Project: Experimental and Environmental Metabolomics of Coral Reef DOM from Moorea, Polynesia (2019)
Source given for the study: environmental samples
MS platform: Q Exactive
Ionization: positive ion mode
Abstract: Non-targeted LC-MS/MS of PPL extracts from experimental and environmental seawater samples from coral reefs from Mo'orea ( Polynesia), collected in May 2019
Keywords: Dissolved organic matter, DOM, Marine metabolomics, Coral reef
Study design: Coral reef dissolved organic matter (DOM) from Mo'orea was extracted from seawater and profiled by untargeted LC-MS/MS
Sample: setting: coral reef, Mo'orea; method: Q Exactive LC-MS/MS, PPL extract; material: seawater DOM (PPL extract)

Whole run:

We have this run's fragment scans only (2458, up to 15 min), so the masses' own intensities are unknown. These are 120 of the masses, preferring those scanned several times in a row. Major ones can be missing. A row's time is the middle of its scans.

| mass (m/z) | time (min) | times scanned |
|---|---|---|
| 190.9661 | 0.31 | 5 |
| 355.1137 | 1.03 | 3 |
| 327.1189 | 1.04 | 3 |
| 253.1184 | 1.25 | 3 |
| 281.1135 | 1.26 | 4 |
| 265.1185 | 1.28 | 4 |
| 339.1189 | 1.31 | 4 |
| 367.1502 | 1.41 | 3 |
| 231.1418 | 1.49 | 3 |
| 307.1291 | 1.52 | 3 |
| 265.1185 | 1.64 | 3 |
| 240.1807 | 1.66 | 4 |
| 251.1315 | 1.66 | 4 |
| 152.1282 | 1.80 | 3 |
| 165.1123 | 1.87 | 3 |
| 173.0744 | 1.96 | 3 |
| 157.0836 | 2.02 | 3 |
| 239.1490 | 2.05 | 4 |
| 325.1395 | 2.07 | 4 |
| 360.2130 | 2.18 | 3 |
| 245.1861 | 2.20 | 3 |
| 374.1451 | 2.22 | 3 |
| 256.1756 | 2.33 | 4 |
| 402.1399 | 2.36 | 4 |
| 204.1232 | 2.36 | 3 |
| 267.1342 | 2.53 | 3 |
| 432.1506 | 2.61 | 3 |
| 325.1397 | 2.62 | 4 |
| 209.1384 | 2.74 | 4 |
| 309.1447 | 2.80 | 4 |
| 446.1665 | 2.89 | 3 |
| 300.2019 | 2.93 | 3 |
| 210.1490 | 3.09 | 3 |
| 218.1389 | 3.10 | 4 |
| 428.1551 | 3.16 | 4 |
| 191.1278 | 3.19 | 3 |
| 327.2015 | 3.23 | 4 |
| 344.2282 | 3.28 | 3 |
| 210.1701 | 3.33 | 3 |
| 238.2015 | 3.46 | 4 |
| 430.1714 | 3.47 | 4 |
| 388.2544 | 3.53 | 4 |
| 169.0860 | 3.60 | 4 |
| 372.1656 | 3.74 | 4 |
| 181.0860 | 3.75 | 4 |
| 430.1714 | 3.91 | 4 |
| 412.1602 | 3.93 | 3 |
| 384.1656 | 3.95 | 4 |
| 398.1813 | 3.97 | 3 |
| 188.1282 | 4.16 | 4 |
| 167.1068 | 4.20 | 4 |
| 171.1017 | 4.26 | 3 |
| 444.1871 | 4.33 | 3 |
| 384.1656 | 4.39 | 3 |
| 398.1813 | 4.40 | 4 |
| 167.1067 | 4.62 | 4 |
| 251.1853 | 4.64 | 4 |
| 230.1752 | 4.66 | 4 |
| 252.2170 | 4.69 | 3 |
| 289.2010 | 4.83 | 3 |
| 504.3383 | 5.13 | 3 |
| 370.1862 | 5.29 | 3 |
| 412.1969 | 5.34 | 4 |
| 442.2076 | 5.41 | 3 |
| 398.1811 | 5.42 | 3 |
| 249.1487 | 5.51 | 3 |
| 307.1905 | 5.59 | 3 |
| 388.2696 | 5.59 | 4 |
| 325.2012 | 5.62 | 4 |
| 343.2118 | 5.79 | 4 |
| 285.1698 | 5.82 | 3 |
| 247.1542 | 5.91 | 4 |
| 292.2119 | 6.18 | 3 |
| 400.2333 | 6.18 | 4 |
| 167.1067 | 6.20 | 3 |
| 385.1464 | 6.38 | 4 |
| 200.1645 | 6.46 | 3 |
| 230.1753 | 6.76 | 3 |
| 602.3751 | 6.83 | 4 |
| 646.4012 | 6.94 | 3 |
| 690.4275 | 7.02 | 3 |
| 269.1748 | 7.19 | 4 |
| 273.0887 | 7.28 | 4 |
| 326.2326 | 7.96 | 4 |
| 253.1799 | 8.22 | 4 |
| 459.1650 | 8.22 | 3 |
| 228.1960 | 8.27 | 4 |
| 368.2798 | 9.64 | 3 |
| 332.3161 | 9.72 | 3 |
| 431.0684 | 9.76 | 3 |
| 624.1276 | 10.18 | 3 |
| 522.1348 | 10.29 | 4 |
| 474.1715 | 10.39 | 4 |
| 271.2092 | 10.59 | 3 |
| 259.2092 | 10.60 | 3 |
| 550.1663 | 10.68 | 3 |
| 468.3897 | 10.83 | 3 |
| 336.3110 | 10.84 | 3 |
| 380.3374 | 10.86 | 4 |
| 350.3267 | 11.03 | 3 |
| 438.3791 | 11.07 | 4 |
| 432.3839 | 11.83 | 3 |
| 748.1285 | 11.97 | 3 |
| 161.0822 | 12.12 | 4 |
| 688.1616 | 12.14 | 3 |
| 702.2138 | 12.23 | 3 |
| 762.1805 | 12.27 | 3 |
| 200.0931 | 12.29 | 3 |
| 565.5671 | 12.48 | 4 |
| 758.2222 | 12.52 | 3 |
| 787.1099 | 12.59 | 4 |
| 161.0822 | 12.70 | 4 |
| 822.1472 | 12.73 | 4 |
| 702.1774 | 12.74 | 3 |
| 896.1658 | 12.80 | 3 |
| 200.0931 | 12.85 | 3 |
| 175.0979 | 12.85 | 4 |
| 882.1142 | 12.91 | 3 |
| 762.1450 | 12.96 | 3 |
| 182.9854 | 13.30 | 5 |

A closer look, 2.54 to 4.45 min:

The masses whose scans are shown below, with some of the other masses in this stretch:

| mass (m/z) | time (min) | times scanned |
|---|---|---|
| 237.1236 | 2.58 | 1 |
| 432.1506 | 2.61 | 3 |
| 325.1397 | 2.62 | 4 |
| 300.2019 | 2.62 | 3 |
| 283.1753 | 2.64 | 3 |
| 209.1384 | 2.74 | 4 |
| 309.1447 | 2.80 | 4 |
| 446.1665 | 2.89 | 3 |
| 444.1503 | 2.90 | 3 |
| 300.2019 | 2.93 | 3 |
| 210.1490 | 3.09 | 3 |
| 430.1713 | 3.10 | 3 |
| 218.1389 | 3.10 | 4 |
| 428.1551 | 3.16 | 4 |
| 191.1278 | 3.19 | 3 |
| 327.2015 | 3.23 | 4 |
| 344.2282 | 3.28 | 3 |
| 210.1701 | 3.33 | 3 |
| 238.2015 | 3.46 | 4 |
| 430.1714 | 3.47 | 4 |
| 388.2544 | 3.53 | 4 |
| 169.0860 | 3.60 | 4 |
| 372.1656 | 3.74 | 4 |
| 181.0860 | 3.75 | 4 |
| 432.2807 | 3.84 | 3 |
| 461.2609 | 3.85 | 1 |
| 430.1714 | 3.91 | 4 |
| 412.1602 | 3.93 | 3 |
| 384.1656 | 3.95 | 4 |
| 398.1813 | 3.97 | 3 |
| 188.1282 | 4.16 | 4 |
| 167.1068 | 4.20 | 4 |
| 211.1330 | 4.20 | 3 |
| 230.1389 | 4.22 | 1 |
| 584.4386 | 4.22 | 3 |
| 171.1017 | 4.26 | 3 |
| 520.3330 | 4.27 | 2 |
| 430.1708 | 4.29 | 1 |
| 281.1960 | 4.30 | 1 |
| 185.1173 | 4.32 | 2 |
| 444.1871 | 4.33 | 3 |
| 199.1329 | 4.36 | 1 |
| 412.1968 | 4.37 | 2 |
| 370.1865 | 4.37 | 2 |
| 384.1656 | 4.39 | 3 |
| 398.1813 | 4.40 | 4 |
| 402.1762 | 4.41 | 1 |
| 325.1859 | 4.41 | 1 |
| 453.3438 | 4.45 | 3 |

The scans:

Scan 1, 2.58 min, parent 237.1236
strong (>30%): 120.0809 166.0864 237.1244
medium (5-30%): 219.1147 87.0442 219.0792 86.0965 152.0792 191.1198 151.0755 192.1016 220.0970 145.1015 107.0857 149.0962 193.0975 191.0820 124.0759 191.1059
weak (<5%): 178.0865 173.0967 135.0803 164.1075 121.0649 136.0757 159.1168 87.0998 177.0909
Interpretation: [M+H]+ of C12H16N2O3; a weak lead is Ala-phe, CC(N)C(=O)NC(Cc1ccccc1)C(=O)O or something close to it. (p = 0.52).
Peaks:
  237.1244: C12H17N2O3+ precursor
  220.0970: C12H14NO3+
  193.0975: C10H13N2O2+
  192.1016: C11H14NO2+
  191.0820: C10H11N2O2+
  178.0865: C10H12NO2+
  177.0909: C11H13O2+
  166.0864: C9H12NO2+
  164.1075: C10H14NO+
  151.0755: C9H11O2+
  149.0962: C10H13O+
  145.1015: C11H13+
  136.0757: C8H10NO+
  135.0803: C9H11O+
  124.0759: C7H10NO+
  121.0649: C8H9O+
  120.0809: C8H10N+
  107.0857: C8H11+
  87.0442: C4H7O2+
  86.0965: C5H12N+

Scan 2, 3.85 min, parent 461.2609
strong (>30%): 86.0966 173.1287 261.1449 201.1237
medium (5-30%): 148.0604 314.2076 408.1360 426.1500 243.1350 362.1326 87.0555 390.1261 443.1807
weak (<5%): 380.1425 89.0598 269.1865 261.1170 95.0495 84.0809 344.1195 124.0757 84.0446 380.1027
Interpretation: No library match. Candidate ion formulas, none certain: C20H37N4O8+ 0.34. Fragments with one fitting formula: 173.1287 C8H17N2O2+, 148.0604 C5H10NO4+, 87.0555 C3H7N2O+, 86.0966 C5H12N+. Possible markers: 86.0966 (leucine or isoleucine immonium).

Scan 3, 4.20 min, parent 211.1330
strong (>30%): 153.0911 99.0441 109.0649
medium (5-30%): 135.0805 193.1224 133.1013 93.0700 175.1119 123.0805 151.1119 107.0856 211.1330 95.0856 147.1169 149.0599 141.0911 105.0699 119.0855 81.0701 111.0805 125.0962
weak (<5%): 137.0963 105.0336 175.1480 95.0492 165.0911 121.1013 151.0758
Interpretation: Ion formula C12H19O3+; adduct and structure open. (p = 1.00).
Peaks:
  211.1330: C12H19O3+ precursor
  193.1224: C12H17O2+
  175.1119: C12H15O+
  165.0911: C10H13O2+
  153.0911: C9H13O2+
  151.1119: C10H15O+
  151.0758: C9H11O2+
  149.0599: C9H9O2+
  147.1169: C11H15+
  141.0911: C8H13O2+
  137.0963: C9H13O+
  135.0805: C9H11O+
  133.1013: C10H13+
  125.0962: C8H13O+
  123.0805: C8H11O+
  121.1013: C9H13+
  119.0855: C9H11+
  111.0805: C7H11O+
  109.0649: C7H9O+
  107.0856: C8H11+
  105.0699: C8H9+
  105.0336: C7H5O+
  99.0441: C5H7O2+
  95.0856: C7H11+
  95.0492: C6H7O+
  93.0700: C7H9+
  81.0701: C6H9+

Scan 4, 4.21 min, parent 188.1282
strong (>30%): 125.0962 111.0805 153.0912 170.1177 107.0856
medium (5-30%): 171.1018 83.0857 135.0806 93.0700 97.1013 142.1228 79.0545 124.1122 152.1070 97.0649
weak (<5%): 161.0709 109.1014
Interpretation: Ion formula C9H18NO3+; adduct and structure open. (p = 1.00). Likely class: Fatty Acyls.
Peaks:
  171.1018: C9H15O3+
  170.1177: C9H16NO2+
  153.0912: C9H13O2+
  152.1070: C9H14NO+
  142.1228: C8H16NO+
  135.0806: C9H11O+
  125.0962: C8H13O+
  124.1122: C8H14N+
  111.0805: C7H11O+
  107.0856: C8H11+
  97.1013: C7H13+
  97.0649: C6H9O+
  93.0700: C7H9+
  83.0857: C6H11+
  79.0545: C6H7+

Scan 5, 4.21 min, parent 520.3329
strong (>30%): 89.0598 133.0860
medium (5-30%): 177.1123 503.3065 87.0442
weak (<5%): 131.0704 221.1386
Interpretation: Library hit: undecaethylene glycol; C22H46O12; [M+NH4]+; OCCOCCOCCOCCOCCOCCOCCOCCOCCOCCOCCO. Isomers are not excluded. Class: Organic oxygen compounds / Organooxygen compounds.
Peaks:
  503.3065: C22H47O12+
  221.1386: C10H21O5+ from *CCOCCOCCOCCOCCO
  177.1123: C8H17O4+ from *CCOCCOCCOCCO
  133.0860: C6H13O3+ from *CCOCCOCCO
  131.0704: C6H11O3+
  89.0598: C4H9O2+ from *CCOCCO
  87.0442: C4H7O2+

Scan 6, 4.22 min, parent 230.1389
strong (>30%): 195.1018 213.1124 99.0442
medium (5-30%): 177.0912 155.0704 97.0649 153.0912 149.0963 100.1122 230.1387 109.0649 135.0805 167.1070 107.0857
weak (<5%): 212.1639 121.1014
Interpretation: Ion formula C11H20NO4+; adduct and structure open. (p = 1.00). Likely class: Lactones.
Peaks:
  230.1387: C11H20NO4+ precursor
  213.1124: C11H17O4+
  195.1018: C11H15O3+
  177.0912: C11H13O2+
  167.1070: C10H15O2+
  155.0704: C8H11O3+
  153.0912: C9H13O2+
  149.0963: C10H13O+
  135.0805: C9H11O+
  109.0649: C7H9O+
  107.0857: C8H11+
  99.0442: C5H7O2+
  97.0649: C6H9O+

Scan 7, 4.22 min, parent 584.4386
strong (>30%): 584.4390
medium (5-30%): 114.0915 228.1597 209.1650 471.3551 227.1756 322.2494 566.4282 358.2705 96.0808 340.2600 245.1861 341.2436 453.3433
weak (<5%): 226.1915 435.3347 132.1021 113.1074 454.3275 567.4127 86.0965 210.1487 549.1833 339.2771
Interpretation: [M+H]+ of C30H57N5O6, probably NCCCCCC(=O)NCCCCCC(=O)NCCCCCC(=O)NCCCCCC(=O)NCCCCCC(=O)O. (p = 0.80). Likely class: Fatty Acyls.
Possible structures for C30H57N5O6 [M+H]+ (probability):
  80% NCCCCCC(=O)NCCCCCC(=O)NCCCCCC(=O)NCCCCCC(=O)NCCCCCC(=O)O
  20% none of these
Peaks:
  584.4390: C30H58N5O6+ precursor
  567.4127: C30H55N4O6+
  566.4282: C30H56N5O5+
  471.3551: C24H47N4O5+ from *NCCCCCC(=O)NCCCCCC(=O)NCCCCCC(=O)NCCCCCC(=O)O
  454.3275: C24H44N3O5+ from *CCCCCC(=O)NCCCCCC(=O)NCCCCCC(=O)NCCCCCC(=O)O
  453.3433: C24H45N4O4+ from *C(=O)CCCCCNC(=O)CCCCCNC(=O)CCCCCNC(=O)CCCCCN
  358.2705: C18H36N3O4+ from *NCCCCCC(=O)NCCCCCC(=O)NCCCCCC(=O)O
  341.2436: C18H33N2O4+ from *CCCCCC(=O)NCCCCCC(=O)NCCCCCC(=O)O
  340.2600: C18H34N3O3+ from *C(=O)CCCCCNC(=O)CCCCCNC(=O)CCCCCN
  322.2494: C18H32N3O2+
  245.1861: C12H25N2O3+ from *NCCCCCC(=O)NCCCCCC(=O)O
  228.1597: C12H22NO3+ from *CCCCCC(=O)NCCCCCC(=O)O
  227.1756: C12H23N2O2+ from *C(=O)CCCCCNC(=O)CCCCCN
  226.1915: C12H24N3O+
  209.1650: C12H21N2O+
  132.1021: C6H14NO2+ from *NCCCCCC(=O)O
  114.0915: C6H12NO+ from *C(=O)CCCCCN
  113.1074: C6H13N2+
  96.0808: C6H10N+
  86.0965: C5H12N+ from *CCCCCN

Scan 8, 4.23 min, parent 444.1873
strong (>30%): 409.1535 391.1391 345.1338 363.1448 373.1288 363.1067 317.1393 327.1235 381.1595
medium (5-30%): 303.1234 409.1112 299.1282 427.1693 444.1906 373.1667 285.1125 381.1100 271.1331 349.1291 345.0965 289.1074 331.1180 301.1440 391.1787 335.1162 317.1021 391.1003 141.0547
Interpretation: Ion C20H30NO10+, likely [M+NH4]+ of C20H26O10; structure open. (p = 0.95).
Peaks:
  444.1906: C20H30NO10+ precursor
  391.1391: C20H23O8+
  373.1288: C20H21O7+
  363.1448: C19H23O7+
  363.1067: C18H19O8+
  349.1291: C18H21O7+
  345.1338: C19H21O6+
  345.0965: C18H17O7+
  331.1180: C18H19O6+
  327.1235: C19H19O5+
  317.1393: C18H21O5+
  317.1021: C17H17O6+
  303.1234: C17H19O5+
  301.1440: C18H21O4+
  299.1282: C18H19O4+
  285.1125: C17H17O4+
  271.1331: C17H19O3+
  141.0547: C7H9O3+

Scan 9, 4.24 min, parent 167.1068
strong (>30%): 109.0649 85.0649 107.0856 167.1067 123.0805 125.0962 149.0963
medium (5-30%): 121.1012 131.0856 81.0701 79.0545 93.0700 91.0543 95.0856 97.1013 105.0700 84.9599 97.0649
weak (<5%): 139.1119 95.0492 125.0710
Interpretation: Ion formula C10H15O2+; adduct and structure open. (p = 1.00).
Peaks:
  167.1067: C10H15O2+ precursor
  149.0963: C10H13O+
  139.1119: C9H15O+
  131.0856: C10H11+
  125.0962: C8H13O+
  123.0805: C8H11O+
  121.1012: C9H13+
  109.0649: C7H9O+
  107.0856: C8H11+
  105.0700: C8H9+
  97.1013: C7H13+
  97.0649: C6H9O+
  95.0856: C7H11+
  93.0700: C7H9+
  91.0543: C7H7+
  85.0649: C5H9O+
  81.0701: C6H9+
  79.0545: C6H7+

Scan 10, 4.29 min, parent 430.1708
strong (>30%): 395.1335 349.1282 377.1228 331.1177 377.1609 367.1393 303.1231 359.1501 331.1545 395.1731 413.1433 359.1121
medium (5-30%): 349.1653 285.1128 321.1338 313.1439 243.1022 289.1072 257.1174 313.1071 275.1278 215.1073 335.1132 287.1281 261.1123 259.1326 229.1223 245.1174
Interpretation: Ion C19H28NO10+, likely [M+NH4]+ of C19H24O10; structure open. (p = 0.98).
Peaks:
  413.1433: C19H25O10+
  395.1335: C19H23O9+
  377.1228: C19H21O8+
  367.1393: C18H23O8+
  359.1121: C19H19O7+
  349.1282: C18H21O7+
  335.1132: C17H19O7+
  331.1177: C18H19O6+
  321.1338: C17H21O6+
  313.1071: C18H17O5+
  303.1231: C17H19O5+
  289.1072: C16H17O5+
  287.1281: C17H19O4+
  285.1128: C17H17O4+
  275.1278: C16H19O4+
  261.1123: C15H17O4+
  259.1326: C16H19O3+
  257.1174: C16H17O3+
  245.1174: C15H17O3+
  229.1223: C15H17O2+
  215.1073: C14H15O2+

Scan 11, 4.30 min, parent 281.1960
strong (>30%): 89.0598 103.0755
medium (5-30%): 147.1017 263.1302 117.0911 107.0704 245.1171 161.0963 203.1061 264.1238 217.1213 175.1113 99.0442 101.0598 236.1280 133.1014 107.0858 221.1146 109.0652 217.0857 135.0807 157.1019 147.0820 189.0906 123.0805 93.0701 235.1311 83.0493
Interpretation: Ion C13H29O6+, likely [M+H]+ of C13H28O6; structure open. (p = 0.96). Likely class: Organooxygen compounds.
Peaks:
  147.1017: C7H15O3+
  135.0807: C9H11O+
  133.1014: C10H13+
  123.0805: C8H11O+
  117.0911: C6H13O2+
  109.0652: C7H9O+
  107.0858: C8H11+
  107.0704: C4H11O3+
  103.0755: C5H11O2+
  101.0598: C5H9O2+
  99.0442: C5H7O2+
  93.0701: C7H9+
  89.0598: C4H9O2+
  83.0493: C5H7O+

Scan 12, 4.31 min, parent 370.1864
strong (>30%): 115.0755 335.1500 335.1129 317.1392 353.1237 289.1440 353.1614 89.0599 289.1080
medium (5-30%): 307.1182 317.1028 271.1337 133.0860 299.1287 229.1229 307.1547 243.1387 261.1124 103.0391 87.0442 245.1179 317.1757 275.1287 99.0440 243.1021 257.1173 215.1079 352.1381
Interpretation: Ion C18H28NO7+, likely [M+NH4]+ of C18H24O7; structure open. (p = 0.94).
Peaks:
  335.1500: C18H23O6+
  317.1392: C18H21O5+
  307.1547: C17H23O5+
  307.1182: C16H19O6+
  299.1287: C18H19O4+
  289.1440: C17H21O4+
  289.1080: C16H17O5+
  275.1287: C16H19O4+
  271.1337: C17H19O3+
  261.1124: C15H17O4+
  257.1173: C16H17O3+
  245.1179: C15H17O3+
  243.1387: C16H19O2+
  243.1021: C15H15O3+
  229.1229: C15H17O2+
  133.0860: C6H13O3+
  115.0755: C6H11O2+
  103.0391: C4H7O3+
  99.0440: C5H7O2+
  89.0599: C4H9O2+
  87.0442: C4H7O2+

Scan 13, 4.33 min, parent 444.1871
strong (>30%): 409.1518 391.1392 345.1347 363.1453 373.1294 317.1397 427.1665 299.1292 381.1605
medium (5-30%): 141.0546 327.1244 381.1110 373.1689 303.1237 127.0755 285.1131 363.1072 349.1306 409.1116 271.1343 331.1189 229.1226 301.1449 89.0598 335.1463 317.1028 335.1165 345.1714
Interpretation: Ion C20H30NO10+, likely [M+NH4]+ of C20H26O10; structure open. (p = 0.95).
Peaks:
  391.1392: C20H23O8+
  373.1294: C20H21O7+
  363.1453: C19H23O7+
  363.1072: C18H19O8+
  345.1347: C19H21O6+
  331.1189: C18H19O6+
  317.1397: C18H21O5+
  317.1028: C17H17O6+
  303.1237: C17H19O5+
  285.1131: C17H17O4+
  229.1226: C15H17O2+
  141.0546: C7H9O3+
  127.0755: C7H11O2+
  89.0598: C4H9O2+

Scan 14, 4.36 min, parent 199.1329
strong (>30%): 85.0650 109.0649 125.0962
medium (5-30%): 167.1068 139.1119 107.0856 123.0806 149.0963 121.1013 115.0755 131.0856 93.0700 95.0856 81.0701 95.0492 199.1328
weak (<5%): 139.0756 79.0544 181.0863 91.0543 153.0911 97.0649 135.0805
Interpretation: Ion C11H19O3+, likely [M+H]+ of C11H18O3; structure open. (p = 0.86).
Peaks:
  199.1328: C11H19O3+ precursor
  167.1068: C10H15O2+
  149.0963: C10H13O+
  139.1119: C9H15O+
  139.0756: C8H11O2+
  131.0856: C10H11+
  125.0962: C8H13O+
  123.0806: C8H11O+
  121.1013: C9H13+
  115.0755: C6H11O2+
  109.0649: C7H9O+
  107.0856: C8H11+
  95.0856: C7H11+
  95.0492: C6H7O+
  93.0700: C7H9+
  85.0650: C5H9O+
  81.0701: C6H9+
  79.0544: C6H7+

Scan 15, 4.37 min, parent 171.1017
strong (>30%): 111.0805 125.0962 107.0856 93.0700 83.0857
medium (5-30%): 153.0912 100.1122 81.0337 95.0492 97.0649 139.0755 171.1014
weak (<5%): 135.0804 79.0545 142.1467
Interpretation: Ion C9H15O3+, likely [M+H]+ of C9H14O3; structure open. (p = 0.89). Likely class: Lactones.
Peaks:
  171.1014: C9H15O3+ precursor
  153.0912: C9H13O2+
  139.0755: C8H11O2+
  135.0804: C9H11O+
  125.0962: C8H13O+
  111.0805: C7H11O+
  107.0856: C8H11+
  97.0649: C6H9O+
  95.0492: C6H7O+
  93.0700: C7H9+
  83.0857: C6H11+
  81.0337: C5H5O+
  79.0545: C6H7+

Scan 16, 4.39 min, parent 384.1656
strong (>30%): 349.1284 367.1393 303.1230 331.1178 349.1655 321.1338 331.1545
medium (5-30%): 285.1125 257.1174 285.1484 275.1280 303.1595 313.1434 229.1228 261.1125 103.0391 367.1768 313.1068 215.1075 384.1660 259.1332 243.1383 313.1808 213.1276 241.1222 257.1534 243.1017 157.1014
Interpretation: Ion formula C18H26NO8+; adduct and structure open. (p = 1.00).
Peaks:
  384.1660: C18H26NO8+ precursor
  367.1393: C18H23O8+
  349.1284: C18H21O7+
  331.1178: C18H19O6+
  321.1338: C17H21O6+
  313.1068: C18H17O5+
  303.1230: C17H19O5+
  285.1125: C17H17O4+
  275.1280: C16H19O4+
  261.1125: C15H17O4+
  259.1332: C16H19O3+
  257.1534: C17H21O2+
  257.1174: C16H17O3+
  243.1383: C16H19O2+
  243.1017: C15H15O3+
  241.1222: C16H17O2+
  229.1228: C15H17O2+
  215.1075: C14H15O2+
  213.1276: C15H17O+
  157.1014: C12H13+
  103.0391: C4H7O3+

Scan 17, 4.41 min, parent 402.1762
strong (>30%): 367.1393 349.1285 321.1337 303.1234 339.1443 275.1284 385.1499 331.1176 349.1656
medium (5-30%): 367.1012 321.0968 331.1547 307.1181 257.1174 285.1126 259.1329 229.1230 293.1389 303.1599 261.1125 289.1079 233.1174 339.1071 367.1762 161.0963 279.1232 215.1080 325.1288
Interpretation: Ion C18H28NO9+, likely [M+NH4]+ of C18H24O9; structure open. (p = 0.97).
Peaks:
  385.1499: C18H25O9+
  367.1393: C18H23O8+
  349.1285: C18H21O7+
  339.1443: C17H23O7+
  339.1071: C16H19O8+
  331.1176: C18H19O6+
  325.1288: C16H21O7+
  321.1337: C17H21O6+
  321.0968: C16H17O7+
  307.1181: C16H19O6+
  303.1234: C17H19O5+
  293.1389: C16H21O5+
  289.1079: C16H17O5+
  285.1126: C17H17O4+
  279.1232: C15H19O5+
  275.1284: C16H19O4+
  261.1125: C15H17O4+
  259.1329: C16H19O3+
  257.1174: C16H17O3+
  233.1174: C14H17O3+
  229.1230: C15H17O2+
  161.0963: C11H13O+

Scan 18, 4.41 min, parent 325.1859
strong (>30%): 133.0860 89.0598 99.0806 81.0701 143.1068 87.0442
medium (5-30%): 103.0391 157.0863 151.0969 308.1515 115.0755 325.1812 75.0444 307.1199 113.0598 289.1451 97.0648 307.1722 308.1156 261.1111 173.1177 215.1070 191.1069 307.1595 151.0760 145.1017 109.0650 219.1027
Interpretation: Ion C14H29O8+, likely [M+H]+ of C14H28O8; structure open. (p = 0.81).
Peaks:
  191.1069: C12H15O2+
  173.1177: C9H17O3+
  157.0863: C8H13O3+
  151.0969: C6H15O4+
  151.0760: C9H11O2+
  145.1017: C11H13+
  143.1068: C8H15O2+
  133.0860: C6H13O3+
  115.0755: C6H11O2+
  113.0598: C6H9O2+
  109.0650: C7H9O+
  103.0391: C4H7O3+
  99.0806: C6H11O+
  97.0648: C6H9O+
  89.0598: C4H9O2+
  87.0442: C4H7O2+
  81.0701: C6H9+
  75.0444: C3H7O2+

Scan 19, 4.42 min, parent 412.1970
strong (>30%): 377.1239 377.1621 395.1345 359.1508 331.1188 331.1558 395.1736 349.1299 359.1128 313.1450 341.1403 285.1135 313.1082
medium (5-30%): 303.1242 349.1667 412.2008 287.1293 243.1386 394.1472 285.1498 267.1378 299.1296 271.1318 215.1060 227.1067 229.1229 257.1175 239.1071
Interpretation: Ion C20H30NO8+, likely [M+NH4]+ of C20H26O8; structure open.

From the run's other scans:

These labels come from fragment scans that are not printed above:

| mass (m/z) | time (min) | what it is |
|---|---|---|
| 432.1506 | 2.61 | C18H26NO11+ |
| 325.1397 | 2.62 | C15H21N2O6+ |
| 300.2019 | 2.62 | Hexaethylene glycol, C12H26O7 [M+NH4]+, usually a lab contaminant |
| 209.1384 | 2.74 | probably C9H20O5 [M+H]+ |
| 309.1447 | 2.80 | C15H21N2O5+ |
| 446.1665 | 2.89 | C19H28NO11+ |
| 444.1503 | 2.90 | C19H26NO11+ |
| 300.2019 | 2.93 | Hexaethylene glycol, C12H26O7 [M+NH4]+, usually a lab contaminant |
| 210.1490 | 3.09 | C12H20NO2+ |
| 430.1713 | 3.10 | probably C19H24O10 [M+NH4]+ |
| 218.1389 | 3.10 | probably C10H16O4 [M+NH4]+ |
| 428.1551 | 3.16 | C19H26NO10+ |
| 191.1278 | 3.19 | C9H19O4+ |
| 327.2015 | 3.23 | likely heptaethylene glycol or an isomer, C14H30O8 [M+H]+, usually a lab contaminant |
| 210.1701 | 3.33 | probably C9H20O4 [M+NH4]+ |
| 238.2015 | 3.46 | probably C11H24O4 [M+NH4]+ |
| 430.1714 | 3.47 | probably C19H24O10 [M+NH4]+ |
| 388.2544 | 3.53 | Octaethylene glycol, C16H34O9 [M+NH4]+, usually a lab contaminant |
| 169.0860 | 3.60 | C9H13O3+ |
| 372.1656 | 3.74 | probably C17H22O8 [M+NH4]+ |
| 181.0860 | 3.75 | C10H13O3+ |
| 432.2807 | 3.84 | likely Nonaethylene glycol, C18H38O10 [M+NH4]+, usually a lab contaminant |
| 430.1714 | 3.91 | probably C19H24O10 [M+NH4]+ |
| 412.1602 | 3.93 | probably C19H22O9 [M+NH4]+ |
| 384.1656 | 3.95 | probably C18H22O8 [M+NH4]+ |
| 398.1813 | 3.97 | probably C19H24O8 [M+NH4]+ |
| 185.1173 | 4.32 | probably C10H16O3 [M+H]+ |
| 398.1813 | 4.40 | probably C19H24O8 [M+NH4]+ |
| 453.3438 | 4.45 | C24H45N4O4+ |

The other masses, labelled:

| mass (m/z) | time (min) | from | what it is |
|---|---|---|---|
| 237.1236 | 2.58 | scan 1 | tentatively Ala-phe or an isomer, C12H16N2O3 [M+H]+ |
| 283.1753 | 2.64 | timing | probably [M+H]+ of the molecule that gives 300.2019 (Hexaethylene glycol), usually a lab contaminant |
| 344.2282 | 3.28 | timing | probably [M+NH4]+ of the molecule that gives 327.2015 (likely heptaethylene glycol or an isomer), usually a lab contaminant |
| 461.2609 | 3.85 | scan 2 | no label |
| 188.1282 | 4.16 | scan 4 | C9H18NO3+ |
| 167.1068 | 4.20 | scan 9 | C10H15O2+ |
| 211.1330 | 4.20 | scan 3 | C12H19O3+ |
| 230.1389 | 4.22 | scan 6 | C11H20NO4+ |
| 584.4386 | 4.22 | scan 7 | likely NCCCCCC(=O)NCCCCCC(=O)NCCCCCC(=O)NCCCCCC(=O)NCCCCCC(=O)O, C30H57N5O6 [M+H]+, usually a lab contaminant |
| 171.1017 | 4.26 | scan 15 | probably C9H14O3 [M+H]+ |
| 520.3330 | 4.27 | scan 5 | putatively undecaethylene glycol, C22H46O12 [M+NH4]+, usually a lab contaminant |
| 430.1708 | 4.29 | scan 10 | probably C19H24O10 [M+NH4]+ |
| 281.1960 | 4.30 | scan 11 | probably C13H28O6 [M+H]+ |
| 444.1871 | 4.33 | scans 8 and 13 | probably C20H26O10 [M+NH4]+ |
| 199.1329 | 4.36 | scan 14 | probably C11H18O3 [M+H]+ |
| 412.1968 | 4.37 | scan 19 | probably C20H26O8 [M+NH4]+ |
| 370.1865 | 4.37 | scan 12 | probably C18H24O7 [M+NH4]+ |
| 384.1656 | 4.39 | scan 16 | C18H26NO8+ |
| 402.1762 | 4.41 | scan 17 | probably C18H24O9 [M+NH4]+ |
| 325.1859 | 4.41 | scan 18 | probably C14H28O8 [M+H]+ |

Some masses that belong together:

- At 2.62 min, 2 masses probably come from one molecule, Hexaethylene glycol (C12H26O7), usually a lab contaminant: 300.2019 [M+NH4]+ and 283.1753 [M+H]+.
- At 3.23 min, 2 masses probably come from one molecule, likely heptaethylene glycol or an isomer (C14H30O8), usually a lab contaminant: 327.2015 [M+H]+ and 344.2282 [M+NH4]+.